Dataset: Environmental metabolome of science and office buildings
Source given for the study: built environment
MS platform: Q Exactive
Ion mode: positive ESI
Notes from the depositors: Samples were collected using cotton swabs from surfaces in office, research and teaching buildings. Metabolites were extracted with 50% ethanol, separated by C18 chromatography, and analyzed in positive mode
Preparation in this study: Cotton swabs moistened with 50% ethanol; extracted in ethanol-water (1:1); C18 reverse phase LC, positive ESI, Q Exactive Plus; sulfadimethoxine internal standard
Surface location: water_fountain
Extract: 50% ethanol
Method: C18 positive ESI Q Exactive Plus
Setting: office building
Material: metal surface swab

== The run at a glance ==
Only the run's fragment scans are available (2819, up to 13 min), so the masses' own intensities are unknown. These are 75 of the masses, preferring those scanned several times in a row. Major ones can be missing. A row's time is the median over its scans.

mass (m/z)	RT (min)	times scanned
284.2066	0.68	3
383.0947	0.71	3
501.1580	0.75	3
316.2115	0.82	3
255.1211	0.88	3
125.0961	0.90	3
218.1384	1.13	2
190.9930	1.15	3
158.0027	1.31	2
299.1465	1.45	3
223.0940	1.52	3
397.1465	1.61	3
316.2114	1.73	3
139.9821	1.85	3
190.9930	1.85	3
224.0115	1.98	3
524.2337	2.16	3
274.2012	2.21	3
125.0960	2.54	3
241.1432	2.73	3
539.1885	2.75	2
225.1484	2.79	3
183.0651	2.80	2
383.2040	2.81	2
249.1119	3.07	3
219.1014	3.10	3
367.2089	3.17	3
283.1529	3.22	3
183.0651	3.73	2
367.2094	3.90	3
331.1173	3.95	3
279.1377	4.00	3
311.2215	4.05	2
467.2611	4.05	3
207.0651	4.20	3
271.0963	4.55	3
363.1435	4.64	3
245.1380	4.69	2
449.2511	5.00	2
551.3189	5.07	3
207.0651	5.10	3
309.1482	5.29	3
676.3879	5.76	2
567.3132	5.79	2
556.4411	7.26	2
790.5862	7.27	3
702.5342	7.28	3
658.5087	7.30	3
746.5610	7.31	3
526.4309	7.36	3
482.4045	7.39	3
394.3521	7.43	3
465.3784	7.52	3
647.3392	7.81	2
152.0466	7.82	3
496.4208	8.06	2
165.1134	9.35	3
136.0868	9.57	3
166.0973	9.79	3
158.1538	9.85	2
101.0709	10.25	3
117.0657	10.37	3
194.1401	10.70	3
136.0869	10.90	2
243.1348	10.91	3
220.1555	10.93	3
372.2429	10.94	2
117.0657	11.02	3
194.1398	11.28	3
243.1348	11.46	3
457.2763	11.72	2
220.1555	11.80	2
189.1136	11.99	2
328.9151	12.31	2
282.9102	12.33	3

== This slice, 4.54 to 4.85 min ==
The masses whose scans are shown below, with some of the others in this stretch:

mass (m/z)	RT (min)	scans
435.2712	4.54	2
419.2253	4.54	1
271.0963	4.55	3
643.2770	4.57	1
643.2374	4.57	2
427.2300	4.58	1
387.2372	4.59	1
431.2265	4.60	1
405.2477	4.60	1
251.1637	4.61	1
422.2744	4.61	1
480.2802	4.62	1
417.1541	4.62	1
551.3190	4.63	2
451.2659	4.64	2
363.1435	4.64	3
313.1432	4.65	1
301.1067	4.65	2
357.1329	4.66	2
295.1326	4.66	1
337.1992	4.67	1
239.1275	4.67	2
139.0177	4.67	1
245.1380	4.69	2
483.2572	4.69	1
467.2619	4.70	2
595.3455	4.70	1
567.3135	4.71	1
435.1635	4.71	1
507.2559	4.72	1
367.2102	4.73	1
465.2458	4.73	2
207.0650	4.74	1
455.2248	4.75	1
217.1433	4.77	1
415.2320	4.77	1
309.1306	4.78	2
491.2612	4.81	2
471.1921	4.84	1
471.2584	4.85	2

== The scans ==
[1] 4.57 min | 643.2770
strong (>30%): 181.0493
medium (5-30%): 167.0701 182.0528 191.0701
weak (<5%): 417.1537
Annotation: Formula candidates: C35H39N4O8+, score 0.19.

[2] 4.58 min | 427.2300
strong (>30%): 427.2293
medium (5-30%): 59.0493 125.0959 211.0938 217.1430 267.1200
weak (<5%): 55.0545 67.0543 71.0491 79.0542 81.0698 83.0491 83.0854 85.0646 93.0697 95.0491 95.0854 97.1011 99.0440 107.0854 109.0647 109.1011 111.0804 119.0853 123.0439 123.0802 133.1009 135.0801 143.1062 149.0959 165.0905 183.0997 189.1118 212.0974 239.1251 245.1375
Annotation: Best ion formula, uncertain: C20H36NaO8+.
Annotated peaks:
- 55.0545: C4H7+
- 59.0493: C3H7O+
- 67.0543: C5H7+
- 71.0491: C4H7O+
- 79.0542: C6H7+
- 81.0698: C6H9+
- 83.0491: C5H7O+
- 83.0854: C6H11+
- 85.0646: C5H9O+
- 93.0697: C7H9+
- 95.0491: C6H7O+
- 95.0854: C7H11+
- 97.1011: C7H13+
- 99.0440: C5H7O2+
- 107.0854: C8H11+
- 109.0647: C7H9O+
- 109.1011: C8H13+
- 111.0804: C7H11O+
- 119.0853: C9H11+
- 123.0439: C7H7O2+
- 123.0802: C8H11O+
- 125.0959: C8H13O+
- 133.1009: C10H13+
- 135.0801: C9H11O+
- 143.1062: C8H15O2+
- 149.0959: C10H13O+
- 165.0905: C10H13O2+
- 183.0997: C8H16NaO3+
- 189.1118: C9H17O4+
- 211.0938: C9H16NaO4+
- 217.1430: C11H21O4+
- 239.1251: C11H20NaO4+
- 245.1375: C12H21O5+
- 267.1200: C12H20NaO5+
- 427.2293: C20H36NaO8+ precursor

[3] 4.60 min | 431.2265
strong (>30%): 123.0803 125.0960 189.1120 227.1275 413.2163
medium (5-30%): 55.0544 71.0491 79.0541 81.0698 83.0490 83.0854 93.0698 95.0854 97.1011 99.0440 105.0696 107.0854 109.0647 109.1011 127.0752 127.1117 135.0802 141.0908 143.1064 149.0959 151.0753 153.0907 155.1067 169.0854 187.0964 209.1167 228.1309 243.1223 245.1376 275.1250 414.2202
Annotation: Best ion formula, uncertain: C21H35O9+.
Annotated peaks:
- 55.0544: C4H7+
- 71.0491: C4H7O+
- 79.0541: C6H7+
- 81.0698: C6H9+
- 83.0490: C5H7O+
- 83.0854: C6H11+
- 93.0698: C7H9+
- 95.0854: C7H11+
- 97.1011: C7H13+
- 99.0440: C5H7O2+
- 105.0696: C8H9+
- 107.0854: C8H11+
- 109.0647: C7H9O+
- 109.1011: C8H13+
- 123.0803: C8H11O+
- 125.0960: C8H13O+
- 127.0752: C7H11O2+
- 127.1117: C8H15O+
- 135.0802: C9H11O+
- 141.0908: C8H13O2+
- 143.1064: C8H15O2+
- 149.0959: C10H13O+
- 151.0753: C9H11O2+
- 153.0907: C9H13O2+
- 155.1067: C9H15O2+
- 169.0854: C9H13O3+
- 187.0964: C9H15O4+
- 189.1120: C9H17O4+
- 209.1167: C12H17O3+
- 227.1275: C12H19O4+
- 243.1223: C12H19O5+
- 245.1376: C12H21O5+
- 413.2163: C21H33O8+ loss of H2O

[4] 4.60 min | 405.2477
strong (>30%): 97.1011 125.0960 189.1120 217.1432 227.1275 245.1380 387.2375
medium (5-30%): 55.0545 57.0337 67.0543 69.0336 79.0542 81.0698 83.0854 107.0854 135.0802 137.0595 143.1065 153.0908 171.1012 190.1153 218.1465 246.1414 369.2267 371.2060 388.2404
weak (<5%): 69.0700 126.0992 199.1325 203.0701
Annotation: Best ion formula, uncertain: C20H37O8+.
Annotated peaks:
- 55.0545: C4H7+
- 57.0337: C3H5O+
- 67.0543: C5H7+
- 69.0336: C4H5O+
- 69.0700: C5H9+
- 79.0542: C6H7+
- 81.0698: C6H9+
- 83.0854: C6H11+
- 97.1011: C7H13+
- 107.0854: C8H11+
- 125.0960: C8H13O+
- 135.0802: C9H11O+
- 137.0595: C8H9O2+
- 143.1065: C8H15O2+
- 153.0908: C9H13O2+
- 171.1012: C9H15O3+
- 189.1120: C9H17O4+
- 199.1325: C11H19O3+
- 203.0701: C12H11O3+
- 217.1432: C11H21O4+
- 227.1275: C12H19O4+
- 245.1380: C12H21O5+
- 369.2267: C20H33O6+ loss of 2 H2O
- 371.2060: C19H31O7+
- 387.2375: C20H35O7+ loss of H2O

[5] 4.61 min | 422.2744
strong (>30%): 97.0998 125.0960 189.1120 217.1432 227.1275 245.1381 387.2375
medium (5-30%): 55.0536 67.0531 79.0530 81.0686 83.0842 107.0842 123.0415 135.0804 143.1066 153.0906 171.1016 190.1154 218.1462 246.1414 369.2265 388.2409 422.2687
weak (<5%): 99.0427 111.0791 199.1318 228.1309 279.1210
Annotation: Best ion formula, uncertain: C20H40NO8+.
Annotated peaks:
- 55.0536: C4H7+
- 125.0960: C8H13O+
- 135.0804: C9H11O+
- 143.1066: C8H15O2+
- 153.0906: C9H13O2+
- 171.1016: C9H15O3+
- 189.1120: C9H17O4+
- 199.1318: C11H19O3+
- 217.1432: C11H21O4+
- 227.1275: C12H19O4+
- 245.1381: C12H21O5+
- 369.2265: C20H33O6+ loss of 2 H2O + NH3
- 387.2375: C20H35O7+ loss of H2O + NH3

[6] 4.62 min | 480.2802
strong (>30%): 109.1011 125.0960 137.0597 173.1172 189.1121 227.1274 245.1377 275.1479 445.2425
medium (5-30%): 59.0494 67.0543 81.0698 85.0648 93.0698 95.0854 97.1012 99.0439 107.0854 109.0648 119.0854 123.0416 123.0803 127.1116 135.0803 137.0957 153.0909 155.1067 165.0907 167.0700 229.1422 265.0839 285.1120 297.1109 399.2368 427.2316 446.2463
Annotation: Best ion formula, uncertain: C22H42NO10+.
Annotated peaks:
- 59.0494: C3H7O+
- 67.0543: C5H7+
- 81.0698: C6H9+
- 85.0648: C5H9O+
- 93.0698: C7H9+
- 95.0854: C7H11+
- 97.1012: C7H13+
- 99.0439: C5H7O2+
- 107.0854: C8H11+
- 109.0648: C7H9O+
- 109.1011: C8H13+
- 119.0854: C9H11+
- 123.0803: C8H11O+
- 125.0960: C8H13O+
- 127.1116: C8H15O+
- 135.0803: C9H11O+
- 137.0597: C8H9O2+
- 137.0957: C9H13O+
- 153.0909: C9H13O2+
- 155.1067: C9H15O2+
- 165.0907: C10H13O2+
- 167.0700: C9H11O3+
- 173.1172: C9H17O3+
- 189.1121: C9H17O4+
- 227.1274: C12H19O4+
- 245.1377: C12H21O5+
- 275.1479: C13H23O6+
- 399.2368: C21H35O7+
- 427.2316: C22H35O8+ loss of 2 H2O + NH3
- 445.2425: C22H37O9+ loss of H2O + NH3

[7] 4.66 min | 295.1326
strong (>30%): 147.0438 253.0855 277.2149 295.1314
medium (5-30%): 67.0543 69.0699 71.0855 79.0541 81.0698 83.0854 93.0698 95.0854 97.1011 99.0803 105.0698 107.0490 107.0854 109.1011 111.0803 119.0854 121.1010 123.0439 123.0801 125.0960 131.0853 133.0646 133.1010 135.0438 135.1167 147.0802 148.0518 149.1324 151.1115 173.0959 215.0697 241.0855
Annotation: Best ion formula, uncertain: C19H19O3+.
Annotated peaks:
- 67.0543: C5H7+
- 69.0699: C5H9+
- 71.0855: C5H11+
- 79.0541: C6H7+
- 81.0698: C6H9+
- 83.0854: C6H11+
- 93.0698: C7H9+
- 95.0854: C7H11+
- 97.1011: C7H13+
- 99.0803: C6H11O+
- 105.0698: C8H9+
- 107.0490: C7H7O+
- 107.0854: C8H11+
- 109.1011: C8H13+
- 111.0803: C7H11O+
- 119.0854: C9H11+
- 121.1010: C9H13+
- 123.0439: C7H7O2+
- 123.0801: C8H11O+
- 125.0960: C8H13O+
- 131.0853: C10H11+
- 133.0646: C9H9O+
- 133.1010: C10H13+
- 135.0438: C8H7O2+
- 147.0438: C9H7O2+
- 147.0802: C10H11O+
- 148.0518: C9H8O2+•
- 173.0959: C12H13O+
- 215.0697: C13H11O3+ loss of C6H8
- 241.0855: C15H13O3+ loss of C4H6
- 253.0855: C16H13O3+ loss of C3H6
- 295.1314: C19H19O3+ precursor

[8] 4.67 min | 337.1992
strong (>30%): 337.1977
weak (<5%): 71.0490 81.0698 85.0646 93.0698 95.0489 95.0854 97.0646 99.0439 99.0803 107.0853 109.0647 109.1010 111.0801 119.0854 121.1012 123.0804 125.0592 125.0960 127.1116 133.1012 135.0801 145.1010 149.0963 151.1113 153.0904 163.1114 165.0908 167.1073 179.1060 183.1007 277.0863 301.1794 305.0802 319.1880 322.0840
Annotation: Precursor loses H2O to 319.1880. Fragments with one fitting formula: 163.1114 C11H15O+, 151.1113 C10H15O+, 149.0963 C10H13O+, 145.1010 C11H13+, 135.0801 C9H11O+, 133.1012 C10H13+, 127.1116 C8H15O+, 125.0960 C8H13O+, 125.0592 C7H9O2+, 123.0804 C8H11O+, 121.1012 C9H13+, 119.0854 C9H11+, 111.0801 C7H11O+, 109.1010 C8H13+, 109.0647 C7H9O+, 107.0853 C8H11+, 99.0803 C6H11O+, 99.0439 C5H7O2+, 97.0646 C6H9O+, 95.0854 C7H11+, 95.0489 C6H7O+, 93.0698 C7H9+, 85.0646 C5H9O+, 81.0698 C6H9+, 71.0490 C4H7O+.

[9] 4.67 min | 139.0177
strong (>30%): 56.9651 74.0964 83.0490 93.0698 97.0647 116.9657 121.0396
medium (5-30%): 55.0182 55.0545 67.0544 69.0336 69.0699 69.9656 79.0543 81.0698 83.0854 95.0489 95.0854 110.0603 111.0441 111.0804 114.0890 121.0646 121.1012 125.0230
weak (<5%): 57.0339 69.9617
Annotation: Fragments with one fitting formula: 55.0545 C4H7+.

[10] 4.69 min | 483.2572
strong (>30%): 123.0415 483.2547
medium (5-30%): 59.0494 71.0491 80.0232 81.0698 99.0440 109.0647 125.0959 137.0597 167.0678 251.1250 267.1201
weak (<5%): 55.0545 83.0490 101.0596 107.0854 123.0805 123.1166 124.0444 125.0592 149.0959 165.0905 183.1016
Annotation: Best ion formula, uncertain: C23H40NaO9+.
Annotated peaks:
- 55.0545: C4H7+
- 59.0494: C3H7O+
- 71.0491: C4H7O+
- 81.0698: C6H9+
- 83.0490: C5H7O+
- 99.0440: C5H7O2+
- 101.0596: C5H9O2+
- 107.0854: C8H11+
- 109.0647: C7H9O+
- 123.0415: C5H8NaO2+
- 123.0805: C8H11O+
- 123.1166: C9H15+
- 125.0592: C7H9O2+
- 125.0959: C8H13O+
- 137.0597: C8H9O2+
- 149.0959: C10H13O+
- 165.0905: C10H13O2+
- 167.0678: C7H12NaO3+
- 183.1016: C10H15O3+
- 251.1250: C12H20NaO4+
- 267.1201: C12H20NaO5+
- 483.2547: C23H40NaO9+ precursor

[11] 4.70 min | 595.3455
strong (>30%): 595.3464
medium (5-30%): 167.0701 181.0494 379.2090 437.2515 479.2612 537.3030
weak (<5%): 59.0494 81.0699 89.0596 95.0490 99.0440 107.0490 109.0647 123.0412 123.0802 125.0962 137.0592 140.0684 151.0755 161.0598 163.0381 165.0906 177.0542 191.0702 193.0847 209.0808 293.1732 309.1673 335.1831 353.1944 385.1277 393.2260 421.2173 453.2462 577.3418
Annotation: Best ion formula, uncertain: C30H52NaO10+.
Annotated peaks:
- 59.0494: C3H7O+
- 81.0699: C6H9+
- 89.0596: C4H9O2+
- 95.0490: C6H7O+
- 99.0440: C5H7O2+
- 107.0490: C7H7O+
- 109.0647: C7H9O+
- 123.0412: C5H8NaO2+
- 123.0802: C8H11O+
- 125.0962: C8H13O+
- 137.0592: C8H9O2+
- 151.0755: C9H11O2+
- 161.0598: C10H9O2+
- 163.0381: C9H7O3+
- 165.0906: C10H13O2+
- 167.0701: C9H11O3+
- 177.0542: C10H9O3+
- 181.0494: C9H9O4+
- 191.0702: C11H11O3+
- 193.0847: C11H13O3+
- 209.0808: C11H13O4+
- 293.1732: C15H26NaO4+
- 309.1673: C15H26NaO5+
- 335.1831: C17H28NaO5+
- 379.2090: C19H32NaO6+
- 393.2260: C22H33O6+
- 479.2612: C24H40NaO8+
- 537.3030: C27H46NaO9+ loss of C3H6O
- 595.3464: C30H52NaO10+ precursor

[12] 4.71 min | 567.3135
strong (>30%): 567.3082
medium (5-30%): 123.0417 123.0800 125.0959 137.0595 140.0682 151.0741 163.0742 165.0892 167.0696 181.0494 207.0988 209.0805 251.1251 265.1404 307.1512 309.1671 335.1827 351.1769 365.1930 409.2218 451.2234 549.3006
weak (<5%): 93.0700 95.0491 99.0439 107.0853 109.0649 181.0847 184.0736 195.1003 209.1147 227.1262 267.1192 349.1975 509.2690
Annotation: Fragments with one fitting formula: 125.0959 C8H13O+, 123.0800 C8H11O+, 109.0649 C7H9O+, 107.0853 C8H11+, 99.0439 C5H7O2+, 95.0491 C6H7O+, 93.0700 C7H9+.

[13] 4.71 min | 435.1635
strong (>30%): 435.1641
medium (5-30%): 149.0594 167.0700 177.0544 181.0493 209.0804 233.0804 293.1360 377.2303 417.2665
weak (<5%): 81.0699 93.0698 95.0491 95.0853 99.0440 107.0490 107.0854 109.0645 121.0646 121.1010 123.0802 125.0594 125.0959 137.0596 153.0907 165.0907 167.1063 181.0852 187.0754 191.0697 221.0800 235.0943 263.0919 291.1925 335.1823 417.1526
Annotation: Formula candidates: C20H28NaO9+, score 0.15. Precursor loses H2O to 417.1526. Fragments with one fitting formula: 125.0959 C8H13O+, 125.0594 C7H9O2+, 123.0802 C8H11O+, 121.1010 C9H13+, 121.0646 C8H9O+, 109.0645 C7H9O+, 107.0854 C8H11+, 107.0490 C7H7O+, 99.0440 C5H7O2+, 95.0853 C7H11+, 95.0491 C6H7O+, 93.0698 C7H9+, 81.0699 C6H9+.

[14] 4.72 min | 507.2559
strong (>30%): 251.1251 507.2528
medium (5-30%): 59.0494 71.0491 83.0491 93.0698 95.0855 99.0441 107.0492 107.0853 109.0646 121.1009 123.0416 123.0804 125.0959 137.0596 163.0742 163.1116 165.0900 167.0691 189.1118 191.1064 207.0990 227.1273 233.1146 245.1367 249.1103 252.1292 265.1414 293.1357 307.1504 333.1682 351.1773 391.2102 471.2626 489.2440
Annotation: Formula candidates: C25H40NaO9+, score 0.30. Fragments with one fitting formula: 163.1116 C11H15O+, 125.0959 C8H13O+, 123.0804 C8H11O+, 121.1009 C9H13+, 109.0646 C7H9O+, 107.0853 C8H11+, 107.0492 C7H7O+, 99.0441 C5H7O2+, 95.0855 C7H11+, 93.0698 C7H9+, 83.0491 C5H7O+, 71.0491 C4H7O+, 59.0494 C3H7O+.

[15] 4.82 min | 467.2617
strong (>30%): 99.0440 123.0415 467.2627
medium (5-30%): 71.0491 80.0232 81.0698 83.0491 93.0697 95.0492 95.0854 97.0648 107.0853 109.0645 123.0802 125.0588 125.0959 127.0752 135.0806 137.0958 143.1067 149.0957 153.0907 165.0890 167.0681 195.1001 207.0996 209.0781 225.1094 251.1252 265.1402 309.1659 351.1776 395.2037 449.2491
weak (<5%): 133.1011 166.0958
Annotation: Best ion formula, uncertain: C23H40NaO8+. This ion alone may not settle the call.
Annotated peaks:
- 71.0491: C4H7O+
- 81.0698: C6H9+
- 83.0491: C5H7O+
- 93.0697: C7H9+
- 95.0492: C6H7O+
- 95.0854: C7H11+
- 97.0648: C6H9O+
- 99.0440: C5H7O2+
- 107.0853: C8H11+
- 109.0645: C7H9O+
- 123.0415: C5H8NaO2+
- 123.0802: C8H11O+
- 125.0588: C7H9O2+
- 125.0959: C8H13O+
- 127.0752: C7H11O2+
- 133.1011: C10H13+
- 135.0806: C9H11O+
- 137.0958: C9H13O+
- 143.1067: C8H15O2+
- 149.0957: C10H13O+
- 153.0907: C9H13O2+
- 165.0890: C8H14NaO2+
- 167.0681: C7H12NaO3+
- 207.0996: C10H16NaO3+
- 209.0781: C9H14NaO4+
- 225.1094: C10H18NaO4+
- 251.1252: C12H20NaO4+
- 265.1402: C13H22NaO4+
- 309.1659: C15H26NaO5+
- 351.1776: C17H28NaO6+
- 395.2037: C19H32NaO7+ loss of C4H8O
- 449.2491: C23H38NaO7+ loss of H2O
- 467.2627: C23H40NaO8+ precursor

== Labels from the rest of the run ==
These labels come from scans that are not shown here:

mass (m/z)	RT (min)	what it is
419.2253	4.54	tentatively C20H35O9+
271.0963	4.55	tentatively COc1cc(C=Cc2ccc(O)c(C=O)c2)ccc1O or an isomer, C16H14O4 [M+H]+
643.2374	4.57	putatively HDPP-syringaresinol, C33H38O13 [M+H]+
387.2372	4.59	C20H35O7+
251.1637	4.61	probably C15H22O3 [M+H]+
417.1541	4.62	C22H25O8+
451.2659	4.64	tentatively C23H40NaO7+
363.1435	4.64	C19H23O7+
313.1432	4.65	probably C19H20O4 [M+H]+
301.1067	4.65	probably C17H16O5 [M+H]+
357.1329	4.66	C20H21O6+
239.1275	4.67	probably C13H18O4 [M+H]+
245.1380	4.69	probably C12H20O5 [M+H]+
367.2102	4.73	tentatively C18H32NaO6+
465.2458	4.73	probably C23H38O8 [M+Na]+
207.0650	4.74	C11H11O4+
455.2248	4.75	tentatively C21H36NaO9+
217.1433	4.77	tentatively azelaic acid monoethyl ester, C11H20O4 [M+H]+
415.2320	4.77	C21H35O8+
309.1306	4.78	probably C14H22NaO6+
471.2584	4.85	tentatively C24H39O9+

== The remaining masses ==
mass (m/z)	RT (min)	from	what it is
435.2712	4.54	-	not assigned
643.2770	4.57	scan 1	not assigned
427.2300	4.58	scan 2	tentatively C20H36NaO8+
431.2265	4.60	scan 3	tentatively C21H35O9+
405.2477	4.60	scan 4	tentatively C20H37O8+
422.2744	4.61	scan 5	tentatively C20H40NO8+
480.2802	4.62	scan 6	tentatively C22H42NO10+
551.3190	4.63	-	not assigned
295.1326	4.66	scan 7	tentatively C19H19O3+
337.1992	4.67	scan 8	not assigned
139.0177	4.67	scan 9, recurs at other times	not assigned (perhaps background, or a peak's tail)
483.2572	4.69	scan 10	tentatively C23H40NaO9+
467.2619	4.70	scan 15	tentatively C23H40NaO8+
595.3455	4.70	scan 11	tentatively C30H52NaO10+
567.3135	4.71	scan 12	not assigned
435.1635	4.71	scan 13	not assigned
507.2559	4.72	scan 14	not assigned
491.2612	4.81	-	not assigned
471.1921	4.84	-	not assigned